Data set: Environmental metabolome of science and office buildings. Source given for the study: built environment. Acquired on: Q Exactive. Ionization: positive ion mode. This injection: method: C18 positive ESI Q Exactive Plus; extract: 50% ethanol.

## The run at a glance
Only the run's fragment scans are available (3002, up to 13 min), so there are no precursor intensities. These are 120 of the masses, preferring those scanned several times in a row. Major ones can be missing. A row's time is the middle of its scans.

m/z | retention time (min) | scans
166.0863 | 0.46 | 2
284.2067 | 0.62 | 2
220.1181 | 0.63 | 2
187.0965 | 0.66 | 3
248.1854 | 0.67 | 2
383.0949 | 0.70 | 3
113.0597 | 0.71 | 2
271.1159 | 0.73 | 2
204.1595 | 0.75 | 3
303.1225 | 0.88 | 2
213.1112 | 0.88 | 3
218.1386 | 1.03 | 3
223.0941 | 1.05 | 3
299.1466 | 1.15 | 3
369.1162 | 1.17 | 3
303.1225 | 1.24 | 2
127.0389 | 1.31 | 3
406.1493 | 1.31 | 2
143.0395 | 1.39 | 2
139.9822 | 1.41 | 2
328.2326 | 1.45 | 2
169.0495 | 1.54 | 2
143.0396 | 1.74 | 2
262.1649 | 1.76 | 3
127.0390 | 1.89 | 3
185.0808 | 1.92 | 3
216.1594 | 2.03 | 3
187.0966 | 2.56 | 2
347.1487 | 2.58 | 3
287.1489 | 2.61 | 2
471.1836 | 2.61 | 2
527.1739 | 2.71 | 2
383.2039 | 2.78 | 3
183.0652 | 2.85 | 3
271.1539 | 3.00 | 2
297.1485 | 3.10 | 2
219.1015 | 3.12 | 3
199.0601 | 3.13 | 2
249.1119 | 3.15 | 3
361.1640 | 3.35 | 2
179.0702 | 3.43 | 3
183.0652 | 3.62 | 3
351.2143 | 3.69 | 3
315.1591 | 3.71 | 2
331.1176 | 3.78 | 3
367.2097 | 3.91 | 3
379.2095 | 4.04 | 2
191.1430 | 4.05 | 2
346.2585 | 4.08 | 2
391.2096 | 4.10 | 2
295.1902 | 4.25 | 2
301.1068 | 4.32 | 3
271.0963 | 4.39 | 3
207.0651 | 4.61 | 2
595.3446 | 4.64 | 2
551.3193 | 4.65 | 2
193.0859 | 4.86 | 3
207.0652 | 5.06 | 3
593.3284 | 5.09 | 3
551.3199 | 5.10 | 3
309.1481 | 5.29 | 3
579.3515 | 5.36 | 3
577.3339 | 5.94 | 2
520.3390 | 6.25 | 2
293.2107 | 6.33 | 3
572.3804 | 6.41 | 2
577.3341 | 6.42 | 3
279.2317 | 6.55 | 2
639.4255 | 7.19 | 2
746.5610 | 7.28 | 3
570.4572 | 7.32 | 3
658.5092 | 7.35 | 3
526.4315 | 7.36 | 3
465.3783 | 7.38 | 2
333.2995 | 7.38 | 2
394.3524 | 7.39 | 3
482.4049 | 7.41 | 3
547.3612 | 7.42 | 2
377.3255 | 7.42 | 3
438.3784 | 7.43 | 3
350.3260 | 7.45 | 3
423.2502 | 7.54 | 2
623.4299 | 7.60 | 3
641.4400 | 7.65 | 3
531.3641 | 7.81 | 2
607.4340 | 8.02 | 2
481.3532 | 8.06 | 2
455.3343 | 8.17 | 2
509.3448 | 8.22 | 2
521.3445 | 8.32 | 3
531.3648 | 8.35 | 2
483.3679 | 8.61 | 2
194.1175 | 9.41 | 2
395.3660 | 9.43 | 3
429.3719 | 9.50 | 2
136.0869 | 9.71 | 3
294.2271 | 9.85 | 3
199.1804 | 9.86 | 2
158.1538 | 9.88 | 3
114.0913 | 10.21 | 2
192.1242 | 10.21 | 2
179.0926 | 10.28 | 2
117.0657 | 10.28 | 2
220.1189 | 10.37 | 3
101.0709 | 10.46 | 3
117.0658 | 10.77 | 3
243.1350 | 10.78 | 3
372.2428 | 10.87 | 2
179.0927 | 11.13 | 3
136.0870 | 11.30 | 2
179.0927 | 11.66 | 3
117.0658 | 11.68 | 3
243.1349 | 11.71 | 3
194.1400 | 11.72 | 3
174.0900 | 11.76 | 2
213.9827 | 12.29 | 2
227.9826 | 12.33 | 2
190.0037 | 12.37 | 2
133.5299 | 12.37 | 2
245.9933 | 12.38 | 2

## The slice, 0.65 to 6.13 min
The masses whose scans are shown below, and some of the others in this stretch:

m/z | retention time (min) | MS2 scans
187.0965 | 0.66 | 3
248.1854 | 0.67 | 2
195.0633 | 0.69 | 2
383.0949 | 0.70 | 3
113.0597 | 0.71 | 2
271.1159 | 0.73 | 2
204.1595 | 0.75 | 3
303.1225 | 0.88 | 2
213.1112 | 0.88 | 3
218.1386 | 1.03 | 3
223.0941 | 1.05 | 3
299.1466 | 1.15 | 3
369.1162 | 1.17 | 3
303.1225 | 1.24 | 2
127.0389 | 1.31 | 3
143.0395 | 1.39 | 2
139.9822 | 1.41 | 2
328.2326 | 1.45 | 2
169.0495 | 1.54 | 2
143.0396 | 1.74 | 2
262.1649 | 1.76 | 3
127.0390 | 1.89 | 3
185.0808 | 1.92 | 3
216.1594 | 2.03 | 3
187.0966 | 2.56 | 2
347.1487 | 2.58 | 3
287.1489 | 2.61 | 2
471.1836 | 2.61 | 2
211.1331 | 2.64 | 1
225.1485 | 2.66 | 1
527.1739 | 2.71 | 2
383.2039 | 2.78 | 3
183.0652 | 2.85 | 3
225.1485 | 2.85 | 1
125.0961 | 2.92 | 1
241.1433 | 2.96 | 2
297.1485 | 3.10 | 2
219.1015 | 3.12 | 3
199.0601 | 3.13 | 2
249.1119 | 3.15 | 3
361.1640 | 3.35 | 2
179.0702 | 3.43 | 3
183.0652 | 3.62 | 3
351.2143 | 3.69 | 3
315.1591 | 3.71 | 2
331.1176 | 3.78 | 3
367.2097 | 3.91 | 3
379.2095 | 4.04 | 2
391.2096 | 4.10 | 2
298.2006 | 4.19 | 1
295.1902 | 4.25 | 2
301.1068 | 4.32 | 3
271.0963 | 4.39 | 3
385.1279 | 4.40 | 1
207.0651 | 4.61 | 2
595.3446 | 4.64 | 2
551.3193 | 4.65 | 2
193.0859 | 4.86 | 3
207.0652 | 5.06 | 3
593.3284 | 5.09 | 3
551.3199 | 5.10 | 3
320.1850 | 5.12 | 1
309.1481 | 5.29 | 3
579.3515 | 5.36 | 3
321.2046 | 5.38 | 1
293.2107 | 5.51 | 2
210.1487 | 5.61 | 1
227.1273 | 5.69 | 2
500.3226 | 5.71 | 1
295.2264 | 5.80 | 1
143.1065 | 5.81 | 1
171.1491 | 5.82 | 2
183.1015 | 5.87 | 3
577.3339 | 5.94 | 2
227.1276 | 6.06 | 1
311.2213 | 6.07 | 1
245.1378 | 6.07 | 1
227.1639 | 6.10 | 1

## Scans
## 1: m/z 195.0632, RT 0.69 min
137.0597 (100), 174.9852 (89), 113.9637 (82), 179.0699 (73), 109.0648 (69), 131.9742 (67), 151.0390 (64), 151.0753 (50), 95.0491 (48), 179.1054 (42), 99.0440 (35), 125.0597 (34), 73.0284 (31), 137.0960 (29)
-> Ion formula probably C8H12NaO4+.

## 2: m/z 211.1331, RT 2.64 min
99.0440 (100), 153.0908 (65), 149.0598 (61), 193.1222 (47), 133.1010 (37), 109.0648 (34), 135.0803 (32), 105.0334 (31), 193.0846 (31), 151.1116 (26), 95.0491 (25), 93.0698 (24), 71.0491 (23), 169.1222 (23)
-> Level 4: C12H19O3+.
Peak assignments:
  193.1222: C12H17O2+ (H2O lost)
  169.1222: C10H17O2+ (C2H2O lost)
  153.0908: C9H13O2+ (C3H6O lost)
  151.1116: C10H15O+ (C2H4O2 lost)
  149.0598: C9H9O2+
  135.0803: C9H11O+ (C3H8O2 lost)
  133.1010: C10H13+ (C2H6O3 lost)
  109.0648: C7H9O+
  105.0334: C7H5O+
  99.0440: C5H7O2+
  95.0491: C6H7O+
  93.0698: C7H9+
  71.0491: C4H7O+

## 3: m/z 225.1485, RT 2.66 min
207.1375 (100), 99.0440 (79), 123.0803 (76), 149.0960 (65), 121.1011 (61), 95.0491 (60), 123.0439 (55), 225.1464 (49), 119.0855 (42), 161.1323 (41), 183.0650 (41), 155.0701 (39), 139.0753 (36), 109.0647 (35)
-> The ion is C13H21O3+.
Peak assignments:
  225.1464: C13H21O3+ (precursor)
  207.1375: C13H19O2+ (H2O lost)
  161.1323: C12H17+ (CH2O2 + H2O lost)
  155.0701: C8H11O3+ (C5H10 lost)
  149.0960: C10H13O+ (C3H8O2 lost)
  139.0753: C8H11O2+ (C5H10O lost)
  123.0803: C8H11O+
  123.0439: C7H7O2+
  119.0855: C9H11+
  109.0647: C7H9O+
  99.0440: C5H7O2+
  95.0491: C6H7O+

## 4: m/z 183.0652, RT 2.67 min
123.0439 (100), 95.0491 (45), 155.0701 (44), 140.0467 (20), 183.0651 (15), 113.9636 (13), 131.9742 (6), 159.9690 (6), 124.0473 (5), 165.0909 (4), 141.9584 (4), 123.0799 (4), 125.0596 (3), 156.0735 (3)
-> The ion is C9H11O4+.
Peak assignments:
  183.0651: C9H11O4+ (precursor)
  155.0701: C8H11O3+ (CO lost)
  140.0467: C7H8O3+•
  123.0439: C7H7O2+ (C2H4O2 lost)
  95.0491: C6H7O+ (C3H4O3 lost)

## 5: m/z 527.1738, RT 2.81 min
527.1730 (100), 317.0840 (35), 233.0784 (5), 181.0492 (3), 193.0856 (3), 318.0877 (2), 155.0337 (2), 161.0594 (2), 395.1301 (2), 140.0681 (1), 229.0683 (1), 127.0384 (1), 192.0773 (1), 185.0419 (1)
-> Likely formula C22H32O13 ([M+Na]+, ion C22H32NaO13+).
Peak assignments:
  527.1730: C22H32NaO13+ (precursor)
  395.1301: C17H24NaO9+
  317.0840: C11H18NaO9+
  233.0784: C11H14NaO4+
  193.0856: C11H13O3+
  181.0492: C9H9O4+
  161.0594: C10H9O2+
  155.0337: C7H7O4+
Candidates for C22H32O13 [M+Na]+, with the chance of each:
  0.17 COc1cc(C=CCO)cc(OC)c1OC1OC(COC2OCC(O)(CO)C2O)C(O)C(O)C1O
  0.83 something else

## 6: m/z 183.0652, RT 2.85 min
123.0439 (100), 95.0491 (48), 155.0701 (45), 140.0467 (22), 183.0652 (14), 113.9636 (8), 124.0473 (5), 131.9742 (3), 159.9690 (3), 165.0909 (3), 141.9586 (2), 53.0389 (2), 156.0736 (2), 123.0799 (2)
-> [M+H]+, C9H10O4, c1c(C=O)cc(OC)c(O)c1OC, Syringaldehyde [level 2] No standard was run, so an isomer is possible. (Benzenoids / Phenols).
Peak assignments:
  183.0652: C9H11O4+ (precursor)
  155.0701: C8H11O3+ (CO lost)
  140.0467: C7H8O3+•
  123.0439: C7H7O2+ (C2H4O2 lost)
  95.0491: C6H7O+ (C3H4O3 lost)
  53.0389: C4H5+

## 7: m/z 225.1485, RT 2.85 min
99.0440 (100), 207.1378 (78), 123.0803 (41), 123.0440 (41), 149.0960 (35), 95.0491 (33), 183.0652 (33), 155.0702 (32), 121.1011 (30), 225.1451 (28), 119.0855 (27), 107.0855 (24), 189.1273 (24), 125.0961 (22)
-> The ion is C13H21O3+.
Peak assignments:
  207.1378: C13H19O2+ (H2O lost)
  189.1273: C13H17O+ (2 H2O lost)
  155.0702: C8H11O3+ (C5H10 lost)
  149.0960: C10H13O+ (C3H8O2 lost)
  123.0803: C8H11O+
  123.0440: C7H7O2+
  119.0855: C9H11+
  107.0855: C8H11+
  99.0440: C5H7O2+
  95.0491: C6H7O+

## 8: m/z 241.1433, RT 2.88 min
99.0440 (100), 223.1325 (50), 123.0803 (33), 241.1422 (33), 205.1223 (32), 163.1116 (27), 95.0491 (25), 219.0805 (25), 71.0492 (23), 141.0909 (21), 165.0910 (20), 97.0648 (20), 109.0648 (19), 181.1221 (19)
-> The ion is C13H21O4+.
Peak assignments:
  241.1422: C13H21O4+ (precursor)
  223.1325: C13H19O3+ (H2O lost)
  205.1223: C13H17O2+ (2 H2O lost)
  181.1221: C11H17O2+ (C2H4O2 lost)
  165.0910: C10H13O2+ (C3H8O2 lost)
  163.1116: C11H15O+ (C2H6O3 lost)
  141.0909: C8H13O2+
  123.0803: C8H11O+
  109.0648: C7H9O+
  99.0440: C5H7O2+
  97.0648: C6H9O+
  95.0491: C6H7O+
  71.0492: C4H7O+
Candidates for C13H20O4 [M+H]+, with the chance of each:
  0.10 tridecane-2,5,8,11-tetrone, CCC(=O)CCC(=O)CCC(=O)CCC(C)=O
  0.06 tridecane-2,5,8,12-tetrone, CC(=O)CCCC(=O)CCC(=O)CCC(C)=O
  0.06 tridecane-2,5,9,12-tetrone, CC(=O)CCC(=O)CCCC(=O)CCC(C)=O
  0.78 something else

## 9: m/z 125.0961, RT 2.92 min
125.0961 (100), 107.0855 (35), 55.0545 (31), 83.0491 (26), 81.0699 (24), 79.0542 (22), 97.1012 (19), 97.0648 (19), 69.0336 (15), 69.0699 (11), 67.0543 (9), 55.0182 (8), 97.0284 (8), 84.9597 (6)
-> The ion is C8H13O+. May be an in-source fragment.
Peak assignments:
  107.0855: C8H11+ (H2O lost)
  97.1012: C7H13+ (CO lost)
  97.0648: C6H9O+ (C2H4 lost)
  83.0491: C5H7O+ (C3H6 lost)
  81.0699: C6H9+ (C2H4O lost)
  79.0542: C6H7+ (C2H6O lost)
  69.0699: C5H9+ (C3H4O lost)
  69.0336: C4H5O+ (C4H8 lost)
  67.0543: C5H7+ (C3H6O lost)
  55.0545: C4H7+ (C4H6O lost)
  55.0182: C3H3O+ (C5H10 lost)

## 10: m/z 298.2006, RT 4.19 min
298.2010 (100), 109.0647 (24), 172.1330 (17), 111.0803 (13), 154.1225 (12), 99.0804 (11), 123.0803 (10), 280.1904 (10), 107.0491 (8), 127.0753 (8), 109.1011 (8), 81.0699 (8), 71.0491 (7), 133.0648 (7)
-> The ion is C16H28NO4+.
Peak assignments:
  298.2010: C16H28NO4+ (precursor)
  280.1904: C16H26NO3+ (H2O lost)
  172.1330: C9H18NO2+
  154.1225: C9H16NO+
  133.0648: C9H9O+
  127.0753: C7H11O2+
  123.0803: C8H11O+
  111.0803: C7H11O+
  109.1011: C8H13+
  109.0647: C7H9O+
  107.0491: C7H7O+
  99.0804: C6H11O+
  81.0699: C6H9+
  71.0491: C4H7O+

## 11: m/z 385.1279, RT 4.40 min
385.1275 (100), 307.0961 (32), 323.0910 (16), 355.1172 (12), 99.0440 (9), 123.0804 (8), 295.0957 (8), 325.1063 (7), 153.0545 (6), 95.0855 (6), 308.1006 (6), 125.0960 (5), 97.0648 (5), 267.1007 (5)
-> The ion is C21H21O7+.
Peak assignments:
  385.1275: C21H21O7+ (precursor)
  355.1172: C20H19O6+ (CH2O lost)
  325.1063: C19H17O5+ (C2H4O2 lost)
  323.0910: C19H15O5+ (C2H6O2 lost)
  307.0961: C19H15O4+ (C2H6O3 lost)
  295.0957: C18H15O4+ (C3H6O3 lost)
  267.1007: C17H15O3+
  153.0545: C8H9O3+
  123.0804: C8H11O+
  99.0440: C5H7O2+
  97.0648: C6H9O+
  95.0855: C7H11+

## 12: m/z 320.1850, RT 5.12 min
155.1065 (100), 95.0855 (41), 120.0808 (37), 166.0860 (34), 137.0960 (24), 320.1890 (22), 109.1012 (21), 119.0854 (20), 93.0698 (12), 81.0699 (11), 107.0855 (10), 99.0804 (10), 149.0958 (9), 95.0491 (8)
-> The ion is C18H26NO4+.
Peak assignments:
  320.1890: C18H26NO4+ (precursor)
  166.0860: C9H12NO2+
  155.1065: C9H15O2+
  149.0958: C10H13O+
  137.0960: C9H13O+
  120.0808: C8H10N+
  119.0854: C9H11+
  109.1012: C8H13+
  107.0855: C8H11+
  99.0804: C6H11O+
  95.0855: C7H11+
  95.0491: C6H7O+
  93.0698: C7H9+
  81.0699: C6H9+

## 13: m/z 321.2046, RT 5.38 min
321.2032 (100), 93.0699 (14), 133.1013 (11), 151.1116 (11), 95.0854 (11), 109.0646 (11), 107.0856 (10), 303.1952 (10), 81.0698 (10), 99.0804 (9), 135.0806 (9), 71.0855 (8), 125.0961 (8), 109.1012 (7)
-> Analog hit: FA 18:3;O2 | [M+H-H2O]+ | delta +27.9949 | +CO. Ion formula C19H29O4+. The scaffold is a hypothesis.
Peak assignments:
  321.2032: C19H29O4+ (precursor)
  303.1952: C19H27O3+ (H2O lost)
  151.1116: C10H15O+
  135.0806: C9H11O+
  133.1013: C10H13+
  109.1012: C8H13+
  109.0646: C7H9O+
  107.0856: C8H11+
  95.0854: C7H11+
  93.0699: C7H9+
  81.0698: C6H9+

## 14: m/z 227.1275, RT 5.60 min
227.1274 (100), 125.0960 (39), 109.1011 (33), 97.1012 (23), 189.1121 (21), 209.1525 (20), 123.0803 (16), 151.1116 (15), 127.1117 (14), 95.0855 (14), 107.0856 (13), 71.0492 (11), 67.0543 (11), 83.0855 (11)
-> The ion is C12H19O4+. May be an in-source fragment.
Peak assignments:
  227.1274: C12H19O4+ (precursor)
  189.1121: C9H17O4+ (C3H2 lost)
  151.1116: C10H15O+ (C2H4O3 lost)
  127.1117: C8H15O+
  123.0803: C8H11O+
  109.1011: C8H13+
  107.0856: C8H11+
  97.1012: C7H13+
  95.0855: C7H11+
  83.0855: C6H11+
  71.0492: C4H7O+
  67.0543: C5H7+

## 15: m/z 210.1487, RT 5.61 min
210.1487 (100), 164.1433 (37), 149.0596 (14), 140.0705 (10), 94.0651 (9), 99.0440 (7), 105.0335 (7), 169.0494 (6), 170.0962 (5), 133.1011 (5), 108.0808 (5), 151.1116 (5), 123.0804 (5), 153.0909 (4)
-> Likely formula C12H19NO2 ([M+H]+, ion C12H20NO2+).
Peak assignments:
  210.1487: C12H20NO2+ (precursor)
  164.1433: C11H18N+ (CH2O2 lost)
  153.0909: C9H13O2+ (C3H7N lost)
  151.1116: C10H15O+ (C2H5NO lost)
  140.0705: C7H10NO2+ (C5H10 lost)
  133.1011: C10H13+ (C2H7NO2 lost)
  123.0804: C8H11O+ (C4H9NO lost)
  108.0808: C7H10N+
  105.0335: C7H5O+
  99.0440: C5H7O2+
  94.0651: C6H8N+

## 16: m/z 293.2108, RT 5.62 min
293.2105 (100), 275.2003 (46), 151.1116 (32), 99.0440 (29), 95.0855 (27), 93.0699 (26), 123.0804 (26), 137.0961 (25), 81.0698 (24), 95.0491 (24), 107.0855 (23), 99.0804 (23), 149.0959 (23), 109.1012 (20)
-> The ion is C18H29O3+.
Peak assignments:
  293.2105: C18H29O3+ (precursor)
  275.2003: C18H27O2+ (H2O lost)
  151.1116: C10H15O+
  149.0959: C10H13O+
  137.0961: C9H13O+
  123.0804: C8H11O+
  109.1012: C8H13+
  107.0855: C8H11+
  99.0804: C6H11O+
  99.0440: C5H7O2+
  95.0855: C7H11+
  95.0491: C6H7O+
  93.0699: C7H9+
  81.0698: C6H9+

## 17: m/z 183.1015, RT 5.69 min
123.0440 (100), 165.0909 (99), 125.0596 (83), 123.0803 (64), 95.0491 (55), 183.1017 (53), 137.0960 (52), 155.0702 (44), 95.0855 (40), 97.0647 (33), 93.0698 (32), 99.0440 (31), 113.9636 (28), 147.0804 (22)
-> The ion is C10H15O3+.
Peak assignments:
  183.1017: C10H15O3+ (precursor)
  165.0909: C10H13O2+ (H2O lost)
  155.0702: C8H11O3+ (C2H4 lost)
  147.0804: C10H11O+ (2 H2O lost)
  137.0960: C9H13O+ (CH2O2 lost)
  125.0596: C7H9O2+ (C3H6O lost)
  123.0803: C8H11O+ (C2H4O2 lost)
  123.0440: C7H7O2+ (C3H8O lost)
  99.0440: C5H7O2+ (C5H8O lost)
  97.0647: C6H9O+ (C4H6O2 lost)
  95.0855: C7H11+ (C3H4O3 lost)
  95.0491: C6H7O+ (C4H8O2 lost)
  93.0698: C7H9+ (C3H6O3 lost)

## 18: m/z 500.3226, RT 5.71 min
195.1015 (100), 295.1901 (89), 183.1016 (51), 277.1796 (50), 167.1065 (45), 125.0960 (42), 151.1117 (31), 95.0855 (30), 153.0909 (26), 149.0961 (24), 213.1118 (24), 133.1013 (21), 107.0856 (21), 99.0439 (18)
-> Likely formula C26H42O8 ([M+NH4]+, ion C26H46NO8+).
Peak assignments:
  295.1901: C17H27O4+
  277.1796: C17H25O3+
  213.1118: C11H17O4+
  195.1015: C11H15O3+
  183.1016: C10H15O3+
  167.1065: C10H15O2+
  153.0909: C9H13O2+
  151.1117: C10H15O+
  149.0961: C10H13O+
  133.1013: C10H13+
  107.0856: C8H11+
  99.0439: C5H7O2+
  95.0855: C7H11+

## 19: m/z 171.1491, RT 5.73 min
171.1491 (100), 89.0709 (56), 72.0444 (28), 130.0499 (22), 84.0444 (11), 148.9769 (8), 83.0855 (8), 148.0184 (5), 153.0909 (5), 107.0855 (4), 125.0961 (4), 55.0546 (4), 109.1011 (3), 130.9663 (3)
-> Likely formula C9H18N2O ([M+H]+, ion C9H19N2O+).
Peak assignments:
  171.1491: C9H19N2O+ (precursor)
  109.1011: C8H13+ (CH6N2O lost)
  107.0855: C8H11+
  89.0709: C3H9N2O+ (C6H10 lost)
  84.0444: C4H6NO+ (C5H13N lost)
  83.0855: C6H11+ (C3H8N2O lost)
  72.0444: C3H6NO+ (C6H13N lost)
  55.0546: C4H7+
Candidates for C9H18N2O [M+H]+, with the chance of each:
  0.14 3-Cyclohexyl-1,1-dimethylurea, CN(C)C(=O)NC1CCCCC1
  0.86 something else

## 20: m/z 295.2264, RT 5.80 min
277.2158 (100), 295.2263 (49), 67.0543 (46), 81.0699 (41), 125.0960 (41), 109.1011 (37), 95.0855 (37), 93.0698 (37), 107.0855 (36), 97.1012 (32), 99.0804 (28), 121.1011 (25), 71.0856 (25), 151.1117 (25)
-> The ion is C18H31O3+.
Peak assignments:
  295.2263: C18H31O3+ (precursor)
  277.2158: C18H29O2+ (H2O lost)
  151.1117: C10H15O+
  109.1011: C8H13+
  107.0855: C8H11+
  99.0804: C6H11O+
  97.1012: C7H13+
  95.0855: C7H11+
  93.0698: C7H9+
  81.0699: C6H9+
  71.0856: C5H11+
  67.0543: C5H7+

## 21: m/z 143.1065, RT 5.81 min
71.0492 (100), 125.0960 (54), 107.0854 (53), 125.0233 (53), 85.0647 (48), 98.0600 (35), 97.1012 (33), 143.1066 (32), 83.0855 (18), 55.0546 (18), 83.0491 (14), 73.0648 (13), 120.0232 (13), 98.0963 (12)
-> The ion is C8H15O2+.
Peak assignments:
  143.1066: C8H15O2+ (precursor)
  107.0854: C8H11+ (2 H2O lost)
  97.1012: C7H13+ (CH2O2 lost)
  85.0647: C5H9O+ (C3H6O lost)
  83.0855: C6H11+ (C2H4O2 lost)
  83.0491: C5H7O+ (C3H8O lost)
  73.0648: C4H9O+ (C4H6O lost)
  71.0492: C4H7O+ (C4H8O lost)
  55.0546: C4H7+ (C4H8O2 lost)

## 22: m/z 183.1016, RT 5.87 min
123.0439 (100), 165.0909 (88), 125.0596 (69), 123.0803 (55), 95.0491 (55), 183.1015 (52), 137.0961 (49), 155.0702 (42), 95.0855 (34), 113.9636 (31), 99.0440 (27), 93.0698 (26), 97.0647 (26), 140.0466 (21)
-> The ion is C10H15O3+.
Peak assignments:
  183.1015: C10H15O3+ (precursor)
  165.0909: C10H13O2+ (H2O lost)
  155.0702: C8H11O3+ (C2H4 lost)
  140.0466: C7H8O3+•
  137.0961: C9H13O+ (CH2O2 lost)
  125.0596: C7H9O2+ (C3H6O lost)
  123.0803: C8H11O+ (C2H4O2 lost)
  123.0439: C7H7O2+ (C3H8O lost)
  99.0440: C5H7O2+ (C5H8O lost)
  97.0647: C6H9O+ (C4H6O2 lost)
  95.0855: C7H11+ (C3H4O3 lost)
  95.0491: C6H7O+ (C4H8O2 lost)
  93.0698: C7H9+ (C3H6O3 lost)

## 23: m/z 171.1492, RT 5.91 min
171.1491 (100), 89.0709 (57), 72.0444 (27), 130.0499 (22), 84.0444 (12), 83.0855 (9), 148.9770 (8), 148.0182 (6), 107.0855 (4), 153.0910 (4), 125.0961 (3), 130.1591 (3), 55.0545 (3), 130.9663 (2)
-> Likely formula C9H18N2O ([M+H]+, ion C9H19N2O+).
Peak assignments:
  171.1491: C9H19N2O+ (precursor)
  107.0855: C8H11+
  89.0709: C3H9N2O+ (C6H10 lost)
  84.0444: C4H6NO+ (C5H13N lost)
  83.0855: C6H11+ (C3H8N2O lost)
  72.0444: C3H6NO+ (C6H13N lost)
  55.0545: C4H7+
Candidates for C9H18N2O [M+H]+, with the chance of each:
  0.14 3-Cyclohexyl-1,1-dimethylurea, CN(C)C(=O)NC1CCCCC1
  0.86 something else

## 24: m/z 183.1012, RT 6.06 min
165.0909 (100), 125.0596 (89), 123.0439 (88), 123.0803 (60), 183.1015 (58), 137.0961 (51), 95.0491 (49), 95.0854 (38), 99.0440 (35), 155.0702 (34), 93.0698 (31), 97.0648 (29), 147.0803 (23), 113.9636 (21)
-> The ion is C10H15O3+.
Peak assignments:
  183.1015: C10H15O3+ (precursor)
  165.0909: C10H13O2+ (H2O lost)
  155.0702: C8H11O3+ (C2H4 lost)
  147.0803: C10H11O+ (2 H2O lost)
  137.0961: C9H13O+ (CH2O2 lost)
  125.0596: C7H9O2+ (C3H6O lost)
  123.0803: C8H11O+ (C2H4O2 lost)
  123.0439: C7H7O2+ (C3H8O lost)
  99.0440: C5H7O2+ (C5H8O lost)
  97.0648: C6H9O+ (C4H6O2 lost)
  95.0854: C7H11+ (C3H4O3 lost)
  95.0491: C6H7O+ (C4H8O2 lost)
  93.0698: C7H9+ (C3H6O3 lost)

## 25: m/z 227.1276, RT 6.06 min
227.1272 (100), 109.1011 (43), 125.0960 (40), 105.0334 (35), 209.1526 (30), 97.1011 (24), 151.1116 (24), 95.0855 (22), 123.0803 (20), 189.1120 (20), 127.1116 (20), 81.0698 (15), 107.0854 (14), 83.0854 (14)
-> The ion is C12H19O4+. May be an in-source fragment.
Peak assignments:
  227.1272: C12H19O4+ (precursor)
  189.1120: C9H17O4+ (C3H2 lost)
  151.1116: C10H15O+ (C2H4O3 lost)
  127.1116: C8H15O+
  123.0803: C8H11O+
  109.1011: C8H13+
  107.0854: C8H11+
  105.0334: C7H5O+
  97.1011: C7H13+
  95.0855: C7H11+
  83.0854: C6H11+
  81.0698: C6H9+

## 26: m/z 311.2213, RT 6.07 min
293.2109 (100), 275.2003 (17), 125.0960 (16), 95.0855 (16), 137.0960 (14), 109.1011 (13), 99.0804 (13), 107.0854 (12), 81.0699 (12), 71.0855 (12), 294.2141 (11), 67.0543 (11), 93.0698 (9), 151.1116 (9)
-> The ion is C18H31O4+.
Peak assignments:
  293.2109: C18H29O3+ (H2O lost)
  275.2003: C18H27O2+ (2 H2O lost)
  151.1116: C10H15O+
  137.0960: C9H13O+
  109.1011: C8H13+
  107.0854: C8H11+
  99.0804: C6H11O+
  95.0855: C7H11+
  93.0698: C7H9+
  81.0699: C6H9+
  71.0855: C5H11+
  67.0543: C5H7+

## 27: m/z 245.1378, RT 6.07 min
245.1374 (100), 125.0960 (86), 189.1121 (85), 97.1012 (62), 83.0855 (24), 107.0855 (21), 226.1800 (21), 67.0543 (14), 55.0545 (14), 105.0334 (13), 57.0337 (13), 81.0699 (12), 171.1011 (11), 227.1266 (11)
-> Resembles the [M+H]+ spectrum of Diethyl 2-methyl-3-oxosuccinate (CCOC(=O)C(=O)C(C)C(=O)OCC, m/z 203.0914); the precursor differs by +C3H6. That gives C12H20O5 ([M+H]+). The scaffold is a hypothesis.
Peak assignments:
  245.1374: C12H21O5+ (precursor)
  189.1121: C9H17O4+ (C3H4O lost)
  171.1011: C9H15O3+ (C3H6O2 lost)
  107.0855: C8H11+
  97.1012: C7H13+
  83.0855: C6H11+
  81.0699: C6H9+
  67.0543: C5H7+
  57.0337: C3H5O+
  55.0545: C4H7+

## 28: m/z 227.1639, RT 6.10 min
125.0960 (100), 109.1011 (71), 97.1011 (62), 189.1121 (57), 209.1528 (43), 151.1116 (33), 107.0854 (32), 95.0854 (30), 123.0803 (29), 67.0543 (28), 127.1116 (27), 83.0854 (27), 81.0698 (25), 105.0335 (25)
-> The ion is C13H23O3+.
Peak assignments:
  209.1528: C13H21O2+ (H2O lost)
  151.1116: C10H15O+ (C3H8O2 lost)
  127.1116: C8H15O+
  123.0803: C8H11O+
  109.1011: C8H13+
  107.0854: C8H11+
  105.0335: C7H5O+
  97.1011: C7H13+
  95.0854: C7H11+
  83.0854: C6H11+
  81.0698: C6H9+
  67.0543: C5H7+

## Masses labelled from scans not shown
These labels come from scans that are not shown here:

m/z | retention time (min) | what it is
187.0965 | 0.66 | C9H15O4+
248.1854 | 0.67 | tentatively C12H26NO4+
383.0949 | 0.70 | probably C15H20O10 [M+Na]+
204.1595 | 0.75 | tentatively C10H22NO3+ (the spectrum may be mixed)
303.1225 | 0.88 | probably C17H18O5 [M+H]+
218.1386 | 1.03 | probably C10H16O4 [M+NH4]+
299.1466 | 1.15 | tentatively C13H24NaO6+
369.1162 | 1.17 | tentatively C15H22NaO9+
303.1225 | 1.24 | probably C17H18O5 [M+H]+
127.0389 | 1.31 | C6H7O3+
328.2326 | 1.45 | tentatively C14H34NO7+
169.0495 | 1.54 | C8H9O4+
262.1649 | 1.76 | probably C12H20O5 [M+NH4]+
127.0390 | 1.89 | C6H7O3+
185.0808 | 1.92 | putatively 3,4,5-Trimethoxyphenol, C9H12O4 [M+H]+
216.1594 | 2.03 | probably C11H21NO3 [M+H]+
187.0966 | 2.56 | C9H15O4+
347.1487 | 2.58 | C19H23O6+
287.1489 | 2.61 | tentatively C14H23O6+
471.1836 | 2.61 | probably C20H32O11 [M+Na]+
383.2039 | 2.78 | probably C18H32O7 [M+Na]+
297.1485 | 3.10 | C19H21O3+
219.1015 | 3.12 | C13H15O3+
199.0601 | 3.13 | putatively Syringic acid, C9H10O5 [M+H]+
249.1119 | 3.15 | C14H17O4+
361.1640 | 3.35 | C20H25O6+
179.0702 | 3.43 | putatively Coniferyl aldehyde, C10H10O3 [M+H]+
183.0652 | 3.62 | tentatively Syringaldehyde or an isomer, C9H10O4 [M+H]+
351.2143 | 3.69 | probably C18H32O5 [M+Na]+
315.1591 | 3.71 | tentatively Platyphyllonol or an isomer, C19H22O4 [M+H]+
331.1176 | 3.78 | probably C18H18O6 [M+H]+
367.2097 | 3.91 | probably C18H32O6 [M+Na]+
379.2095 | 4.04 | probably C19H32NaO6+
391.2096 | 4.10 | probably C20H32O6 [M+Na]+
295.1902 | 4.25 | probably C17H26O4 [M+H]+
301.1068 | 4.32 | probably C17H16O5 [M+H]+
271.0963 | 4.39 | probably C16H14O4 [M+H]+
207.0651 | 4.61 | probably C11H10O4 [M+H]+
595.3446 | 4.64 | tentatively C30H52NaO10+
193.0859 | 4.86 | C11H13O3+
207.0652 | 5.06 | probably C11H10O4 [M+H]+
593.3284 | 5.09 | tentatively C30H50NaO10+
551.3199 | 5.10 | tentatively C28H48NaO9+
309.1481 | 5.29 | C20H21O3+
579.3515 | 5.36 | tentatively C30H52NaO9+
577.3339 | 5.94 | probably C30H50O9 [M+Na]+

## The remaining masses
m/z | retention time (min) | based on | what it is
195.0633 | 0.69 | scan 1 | tentatively C8H12NaO4+
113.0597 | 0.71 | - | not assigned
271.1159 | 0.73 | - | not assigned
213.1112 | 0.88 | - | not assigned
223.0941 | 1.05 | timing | probably [M+Na]+ of the molecule that gives 218.1386 (C10H16O4)
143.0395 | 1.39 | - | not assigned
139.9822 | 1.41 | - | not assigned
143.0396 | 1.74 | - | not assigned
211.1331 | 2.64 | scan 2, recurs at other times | C12H19O3+ (perhaps background, or a peak's tail)
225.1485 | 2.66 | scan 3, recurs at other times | C13H21O3+ (perhaps background, or a peak's tail)
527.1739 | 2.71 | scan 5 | probably C22H32O13 [M+Na]+
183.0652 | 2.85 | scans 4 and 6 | putatively Syringaldehyde, C9H10O4 [M+H]+
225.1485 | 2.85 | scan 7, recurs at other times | C13H21O3+ (perhaps background, or a peak's tail)
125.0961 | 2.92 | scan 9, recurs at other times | C8H13O+ (perhaps background, or a peak's tail)
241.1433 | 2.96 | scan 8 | C13H21O4+
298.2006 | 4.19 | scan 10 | C16H28NO4+
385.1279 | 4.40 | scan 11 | C21H21O7+
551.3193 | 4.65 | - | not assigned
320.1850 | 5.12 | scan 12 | C18H26NO4+
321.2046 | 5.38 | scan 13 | C19H29O4+
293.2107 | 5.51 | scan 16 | C18H29O3+
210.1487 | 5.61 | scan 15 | probably C12H19NO2 [M+H]+
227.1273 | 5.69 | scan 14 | C12H19O4+
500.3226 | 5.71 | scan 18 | probably C26H42O8 [M+NH4]+
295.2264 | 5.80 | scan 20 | C18H31O3+
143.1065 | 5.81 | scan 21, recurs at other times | C8H15O2+ (perhaps background, or a peak's tail)
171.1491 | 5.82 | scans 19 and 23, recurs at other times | probably C9H18N2O [M+H]+ (perhaps background, or a peak's tail)
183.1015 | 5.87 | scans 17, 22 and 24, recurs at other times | C10H15O3+ (perhaps background, or a peak's tail)
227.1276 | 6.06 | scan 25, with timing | probably [M+H-H2O]+ of the molecule that gives 245.1378 (C12H20O5)
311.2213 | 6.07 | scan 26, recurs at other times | C18H31O4+ (perhaps background, or a peak's tail)
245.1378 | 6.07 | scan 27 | probably C12H20O5 [M+H]+
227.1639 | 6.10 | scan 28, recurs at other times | C13H23O3+ (perhaps background, or a peak's tail)

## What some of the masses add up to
- At 1.03 min, 2 masses probably come from one molecule, C10H16O4: 218.1386 [M+NH4]+ and 223.0941 [M+Na]+.
- At 6.07 min, 2 masses probably come from one molecule, C12H20O5: 245.1378 [M+H]+ and 227.1276 [M+H-H2O]+.